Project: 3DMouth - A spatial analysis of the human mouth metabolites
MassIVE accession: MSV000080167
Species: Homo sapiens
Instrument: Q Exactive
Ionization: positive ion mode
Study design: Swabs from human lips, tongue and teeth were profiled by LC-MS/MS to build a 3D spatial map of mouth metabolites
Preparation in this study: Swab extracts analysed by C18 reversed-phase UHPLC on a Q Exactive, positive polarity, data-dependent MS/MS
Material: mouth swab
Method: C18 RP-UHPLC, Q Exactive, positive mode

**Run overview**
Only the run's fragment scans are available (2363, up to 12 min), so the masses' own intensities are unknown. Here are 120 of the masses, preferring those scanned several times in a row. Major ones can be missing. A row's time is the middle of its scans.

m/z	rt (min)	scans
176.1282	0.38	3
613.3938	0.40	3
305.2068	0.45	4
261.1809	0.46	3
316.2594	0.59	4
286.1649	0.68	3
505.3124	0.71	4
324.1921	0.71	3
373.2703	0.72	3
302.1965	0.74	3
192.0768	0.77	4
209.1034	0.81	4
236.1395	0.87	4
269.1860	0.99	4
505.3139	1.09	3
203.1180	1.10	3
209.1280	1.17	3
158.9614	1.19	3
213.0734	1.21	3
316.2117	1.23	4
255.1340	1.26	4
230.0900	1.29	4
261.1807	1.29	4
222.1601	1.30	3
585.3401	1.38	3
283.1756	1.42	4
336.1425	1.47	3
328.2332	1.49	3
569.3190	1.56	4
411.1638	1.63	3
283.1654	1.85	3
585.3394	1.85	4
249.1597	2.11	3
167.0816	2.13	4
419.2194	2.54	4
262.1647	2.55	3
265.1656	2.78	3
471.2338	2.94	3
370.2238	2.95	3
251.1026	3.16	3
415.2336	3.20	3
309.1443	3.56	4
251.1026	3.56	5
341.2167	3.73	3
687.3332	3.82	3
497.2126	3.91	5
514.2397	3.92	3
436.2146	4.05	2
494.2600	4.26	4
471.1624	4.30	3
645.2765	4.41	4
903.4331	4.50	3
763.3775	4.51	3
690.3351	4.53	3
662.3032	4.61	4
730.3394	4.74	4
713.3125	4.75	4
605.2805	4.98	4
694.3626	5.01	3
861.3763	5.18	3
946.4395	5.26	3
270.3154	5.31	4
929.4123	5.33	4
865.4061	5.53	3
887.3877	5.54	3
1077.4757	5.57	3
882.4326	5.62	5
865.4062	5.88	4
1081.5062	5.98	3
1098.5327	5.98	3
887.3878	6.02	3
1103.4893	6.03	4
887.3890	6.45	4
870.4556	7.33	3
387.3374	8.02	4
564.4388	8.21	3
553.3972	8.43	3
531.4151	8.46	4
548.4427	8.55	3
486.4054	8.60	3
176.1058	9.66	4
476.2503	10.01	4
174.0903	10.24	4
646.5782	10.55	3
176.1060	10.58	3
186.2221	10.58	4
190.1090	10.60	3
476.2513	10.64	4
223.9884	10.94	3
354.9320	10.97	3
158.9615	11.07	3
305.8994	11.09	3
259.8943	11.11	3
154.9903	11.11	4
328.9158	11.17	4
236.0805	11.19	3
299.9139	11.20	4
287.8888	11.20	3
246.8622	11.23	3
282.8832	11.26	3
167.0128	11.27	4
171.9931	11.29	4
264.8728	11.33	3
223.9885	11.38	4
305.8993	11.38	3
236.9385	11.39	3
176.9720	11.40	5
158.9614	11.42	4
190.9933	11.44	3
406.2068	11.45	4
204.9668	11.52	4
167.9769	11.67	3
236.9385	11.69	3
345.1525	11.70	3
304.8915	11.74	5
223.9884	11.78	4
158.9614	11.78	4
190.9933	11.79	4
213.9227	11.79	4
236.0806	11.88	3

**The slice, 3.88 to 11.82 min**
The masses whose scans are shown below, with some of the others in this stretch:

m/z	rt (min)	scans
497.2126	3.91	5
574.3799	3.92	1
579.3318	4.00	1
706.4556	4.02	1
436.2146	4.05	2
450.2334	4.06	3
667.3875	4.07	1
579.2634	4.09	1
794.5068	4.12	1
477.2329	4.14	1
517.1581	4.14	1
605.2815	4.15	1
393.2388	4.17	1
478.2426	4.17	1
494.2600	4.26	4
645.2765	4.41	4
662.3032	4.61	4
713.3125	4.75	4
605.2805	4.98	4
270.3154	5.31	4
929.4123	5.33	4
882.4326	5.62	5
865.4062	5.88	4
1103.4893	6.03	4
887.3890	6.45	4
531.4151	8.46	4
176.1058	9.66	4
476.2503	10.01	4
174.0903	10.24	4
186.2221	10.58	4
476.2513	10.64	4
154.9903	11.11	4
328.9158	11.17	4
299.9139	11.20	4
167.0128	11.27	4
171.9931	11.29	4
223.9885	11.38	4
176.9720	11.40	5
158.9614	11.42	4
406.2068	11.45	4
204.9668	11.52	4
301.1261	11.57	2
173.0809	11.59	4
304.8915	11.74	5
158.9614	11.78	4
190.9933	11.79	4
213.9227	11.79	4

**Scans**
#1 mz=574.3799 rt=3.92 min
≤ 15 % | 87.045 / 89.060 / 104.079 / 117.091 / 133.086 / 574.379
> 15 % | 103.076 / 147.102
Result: [M+NH4]+ of C26H52O12; best candidate, uncertain: C=CCOCCOCCOCCOCCOCCOCCOCCOCCOCCOCCOCCOC. Likely class: Organooxygen compounds.
Peaks: 87.045 C4H7O2+ | 89.060 C4H9O2+ | 103.076 C5H11O2+ | 117.091 C6H13O2+ | 133.086 C6H13O3+ | 147.102 C7H15O3+ | 574.379 precursor
Structure candidates for C26H52O12 [M+NH4]+, most likely first: C=CCOCCOCCOCCOCCOCCOCCOCCOCCOCCOCCOCCOC (0.50) | COCCOCCOCCOCCOCCOCCOCCOCCOCCOCCOC1CCCCO1 (0.06) | COCCOCCOCCOCCOCCOCCOCCOCCOCCOCCC(=O)OC(C)(C)C (0.05) | none of these (0.39)

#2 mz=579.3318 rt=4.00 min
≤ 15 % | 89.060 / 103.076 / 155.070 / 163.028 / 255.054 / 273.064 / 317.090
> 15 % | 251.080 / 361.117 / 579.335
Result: Comes out with scan 1, and together they fit one molecule, C26H52O12, as [M+NH4]+ there and [M+Na]+ here. That would make the ion C26H52NaO12+.

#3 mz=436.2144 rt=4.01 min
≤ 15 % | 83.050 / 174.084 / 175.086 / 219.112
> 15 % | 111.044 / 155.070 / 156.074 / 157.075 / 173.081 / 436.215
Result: Reads as magnesium adduct ion (MgC16H34N3O9+).

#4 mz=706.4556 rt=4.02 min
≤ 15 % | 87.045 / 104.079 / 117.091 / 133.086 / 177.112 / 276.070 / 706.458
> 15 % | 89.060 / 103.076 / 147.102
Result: Tentative composition C32H68NO15+.
Peaks: 87.045 C4H7O2+ | 89.060 C4H9O2+ | 103.076 C5H11O2+ | 117.091 C6H13O2+ | 133.086 C6H13O3+ | 147.102 C7H15O3+ | 706.458 precursor

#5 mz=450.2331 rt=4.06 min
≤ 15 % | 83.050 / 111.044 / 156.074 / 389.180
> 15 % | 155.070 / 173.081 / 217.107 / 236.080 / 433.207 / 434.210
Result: Likely 1,4,7,14,17,20-hexaoxacyclohexacosane-8,13,21,26-tetrone, O=C1CCCCC(=O)OCCOCCOC(=O)CCCCC(=O)OCCOCCO1 (C20H32O10, [M+NH4]+). Likely class: Carboxylic acids and derivatives.
Peaks: 83.050 C5H7O+ | 111.044 C6H7O2+ | 173.081 C8H13O4+ | 217.107 C10H17O5+ | 389.180 C18H29O9+ (C2H7NO lost) | 433.207 C20H33O10+ (NH3 lost)
Structure candidates for C20H32O10 [M+NH4]+, most likely first: 1,4,7,14,17,20-hexaoxacyclohexacosane-8,13,21,26-tetrone, O=C1CCCCC(=O)OCCOCCOC(=O)CCCCC(=O)OCCOCCO1 (0.74) | none of these (0.26)

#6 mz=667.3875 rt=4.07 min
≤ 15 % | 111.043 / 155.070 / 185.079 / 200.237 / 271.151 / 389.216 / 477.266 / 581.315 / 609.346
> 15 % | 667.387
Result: Tentative composition C30H60NaO14+.
Peaks: 185.079 C7H14NaO4+ | 389.216 C17H34NaO8+ | 477.266 C21H42NaO10+ | 667.387 precursor
Structure candidates for C30H60O14 [M+Na]+, most likely first: C=CCOCCOCCOCCOCCOCCOCCOCCOCCOCCOCCOCCOCCOCCOC (0.33) | none of these (0.67)

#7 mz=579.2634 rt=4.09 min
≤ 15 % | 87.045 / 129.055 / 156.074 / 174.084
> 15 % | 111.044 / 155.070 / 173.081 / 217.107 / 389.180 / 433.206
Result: C26H43O14+; most likely C26H42O14 as [M+H]+. No structure assigned.
Peaks: 87.045 C4H7O2+ | 111.044 C6H7O2+ | 129.055 C6H9O3+ | 173.081 C8H13O4+ | 217.107 C10H17O5+ | 389.180 C18H29O9+ | 433.206 C20H33O10+
Structure candidates for C26H42O14 [M+H]+, most likely first: O=C(O)CCCCC(=O)OCCOCCOC(=O)CCCCC(=O)OCCOCCOC(=O)CCCCC(=O)O (in silico) (0.18) | none of these (0.82)

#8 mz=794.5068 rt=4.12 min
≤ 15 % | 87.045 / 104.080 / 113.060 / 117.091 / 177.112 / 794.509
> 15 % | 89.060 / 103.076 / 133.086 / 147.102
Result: Tentative composition C36H76NO17+.
Peaks: 87.045 C4H7O2+ | 89.060 C4H9O2+ | 103.076 C5H11O2+ | 113.060 C6H9O2+ | 117.091 C6H13O2+ | 133.086 C6H13O3+ | 147.102 C7H15O3+ | 177.112 C8H17O4+ | 794.509 precursor
Structure candidates for C36H72O17 [M+NH4]+, most likely first: C=CCOCCOCCOCCOCCOCCOCCOCCOCCOCCOCCOCCOCCOCCOCCOCCOCCOC (0.39) | C=COCCCOCCOCCOCCOCCOCCOCCOCCOCCOCCOCCOCCOCCOCCOCCOCCOC (0.06) | none of these (0.55)

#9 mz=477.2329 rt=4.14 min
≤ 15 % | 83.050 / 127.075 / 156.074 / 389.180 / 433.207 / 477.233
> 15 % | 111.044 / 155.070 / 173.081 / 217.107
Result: C22H37O11+; most likely C22H36O11 as [M+H]+. No structure assigned.
Peaks: 83.050 C5H7O+ | 111.044 C6H7O2+ | 127.075 C7H11O2+ | 173.081 C8H13O4+ | 217.107 C10H17O5+ | 389.180 C18H29O9+ (C4H8O2 lost) | 433.207 C20H33O10+ (C2H4O lost) | 477.233 precursor
Structure candidates for C22H36O11 [M+H]+, most likely first: O=C1CCCCC(=O)OCCOCCOC(=O)CCCCC(=O)OCCOCCOCCO1 (in silico) (0.20) | none of these (0.80)

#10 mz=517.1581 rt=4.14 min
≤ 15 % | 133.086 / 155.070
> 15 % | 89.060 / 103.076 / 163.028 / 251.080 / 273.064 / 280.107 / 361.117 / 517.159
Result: By mass alone: 89.060 C4H9O2+. Possible markers: 89.060 (polyethylene glycol unit). Candidate ion formulas, none certain: C23H25N4O10+, score 0.08. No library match.

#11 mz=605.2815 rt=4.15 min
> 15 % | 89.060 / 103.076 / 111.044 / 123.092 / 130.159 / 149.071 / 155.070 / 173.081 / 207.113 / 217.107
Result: Tentative composition C28H45O14+. This scan alone may not settle the call.
Peaks: 89.060 C4H9O2+ | 103.076 C5H11O2+ | 111.044 C6H7O2+ | 173.081 C8H13O4+ | 217.107 C10H17O5+

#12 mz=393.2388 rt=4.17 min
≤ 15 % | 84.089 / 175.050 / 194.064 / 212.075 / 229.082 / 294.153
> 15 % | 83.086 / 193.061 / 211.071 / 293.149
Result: Candidate ion formulas, none certain: C21H33N2O5+, score 0.71. If right, neutral C21H32N2O5, [M+H]+. Assuming C21H33N2O5+: fragment formulas: 293.149 C15H21N2O4+, 229.082 C9H13N2O5+, 211.071 C9H11N2O4+, 193.061 C9H9N2O3+, 175.050 C9H7N2O2+, 83.086 C6H11+. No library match.

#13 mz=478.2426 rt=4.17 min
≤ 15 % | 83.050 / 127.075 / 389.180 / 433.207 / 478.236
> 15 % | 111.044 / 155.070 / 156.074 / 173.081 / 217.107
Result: Tentative composition C22H37O11+. What was isolated is the M+1 isotope of that ion.

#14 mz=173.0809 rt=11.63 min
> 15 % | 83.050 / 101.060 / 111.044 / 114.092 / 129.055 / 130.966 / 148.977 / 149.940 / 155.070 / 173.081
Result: Composition C8H13O4+; not identified further. May be an in-source fragment.

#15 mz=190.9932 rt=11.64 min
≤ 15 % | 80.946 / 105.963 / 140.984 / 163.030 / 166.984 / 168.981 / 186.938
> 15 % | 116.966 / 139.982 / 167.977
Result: Reads as inorganic or metal-containing ion.

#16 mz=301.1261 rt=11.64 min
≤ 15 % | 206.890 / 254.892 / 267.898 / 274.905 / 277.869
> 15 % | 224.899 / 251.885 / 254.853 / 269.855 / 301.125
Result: No confident formula. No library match.

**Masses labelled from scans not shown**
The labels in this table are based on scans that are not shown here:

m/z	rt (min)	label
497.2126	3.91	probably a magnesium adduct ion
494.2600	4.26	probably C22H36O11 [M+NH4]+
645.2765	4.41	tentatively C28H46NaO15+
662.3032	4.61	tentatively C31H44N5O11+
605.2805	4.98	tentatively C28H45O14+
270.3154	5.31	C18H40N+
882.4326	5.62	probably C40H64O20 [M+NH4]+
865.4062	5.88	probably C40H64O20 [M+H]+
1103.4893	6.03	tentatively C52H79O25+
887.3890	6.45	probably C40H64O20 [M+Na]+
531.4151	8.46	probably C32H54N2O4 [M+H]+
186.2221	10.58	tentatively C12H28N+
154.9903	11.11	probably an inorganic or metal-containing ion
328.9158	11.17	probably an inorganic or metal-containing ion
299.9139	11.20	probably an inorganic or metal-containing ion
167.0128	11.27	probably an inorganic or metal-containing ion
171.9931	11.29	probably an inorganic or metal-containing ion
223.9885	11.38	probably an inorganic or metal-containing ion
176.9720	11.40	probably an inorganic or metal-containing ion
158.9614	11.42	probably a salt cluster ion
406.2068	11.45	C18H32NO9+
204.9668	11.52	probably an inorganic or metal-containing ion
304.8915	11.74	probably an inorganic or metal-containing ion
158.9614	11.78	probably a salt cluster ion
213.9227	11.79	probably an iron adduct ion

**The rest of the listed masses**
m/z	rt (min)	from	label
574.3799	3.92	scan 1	tentatively C=CCOCCOCCOCCOCCOCCOCCOCCOCCOCCOCCOCCOC, C26H52O12 [M+NH4]+, usually a lab contaminant
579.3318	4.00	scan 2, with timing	probably [M+Na]+ of the molecule that gives 574.3799 (tentatively C=CCOCCOCCOCCOCCOCCOCCOCCOCCOCCOCCOCCOC), usually a lab contaminant
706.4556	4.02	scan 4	tentatively C32H68NO15+, in a PEG-type series, so probably a contaminant
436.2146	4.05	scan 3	probably a magnesium adduct ion
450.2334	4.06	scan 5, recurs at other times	likely 1,4,7,14,17,20-hexaoxacyclohexacosane-8,13,21,26-tetrone, C20H32O10 [M+NH4]+, usually a lab contaminant (perhaps background, or a peak's tail)
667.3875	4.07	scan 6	tentatively C30H60NaO14+
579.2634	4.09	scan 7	probably C26H42O14 [M+H]+
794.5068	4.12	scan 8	tentatively C36H76NO17+, in a PEG-type series, so probably a contaminant
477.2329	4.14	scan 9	probably C22H36O11 [M+H]+
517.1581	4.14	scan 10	not assigned
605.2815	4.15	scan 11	tentatively C28H45O14+
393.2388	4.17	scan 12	not assigned
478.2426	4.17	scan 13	perhaps an isotope peak of C22H37O11+
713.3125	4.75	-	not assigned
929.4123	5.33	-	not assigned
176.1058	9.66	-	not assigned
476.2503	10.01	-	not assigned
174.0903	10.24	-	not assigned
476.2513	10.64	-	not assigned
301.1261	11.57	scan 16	not assigned
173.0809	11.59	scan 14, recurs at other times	probably C8H13O4+ (perhaps background, or a peak's tail)
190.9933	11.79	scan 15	probably an inorganic or metal-containing ion

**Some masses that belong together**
- At 3.92 min, 2 masses probably come from one molecule, tentatively C=CCOCCOCCOCCOCCOCCOCCOCCOCCOCCOCCOCCOC (C26H52O12), usually a lab contaminant: 574.3799 [M+NH4]+ and 579.3318 [M+Na]+.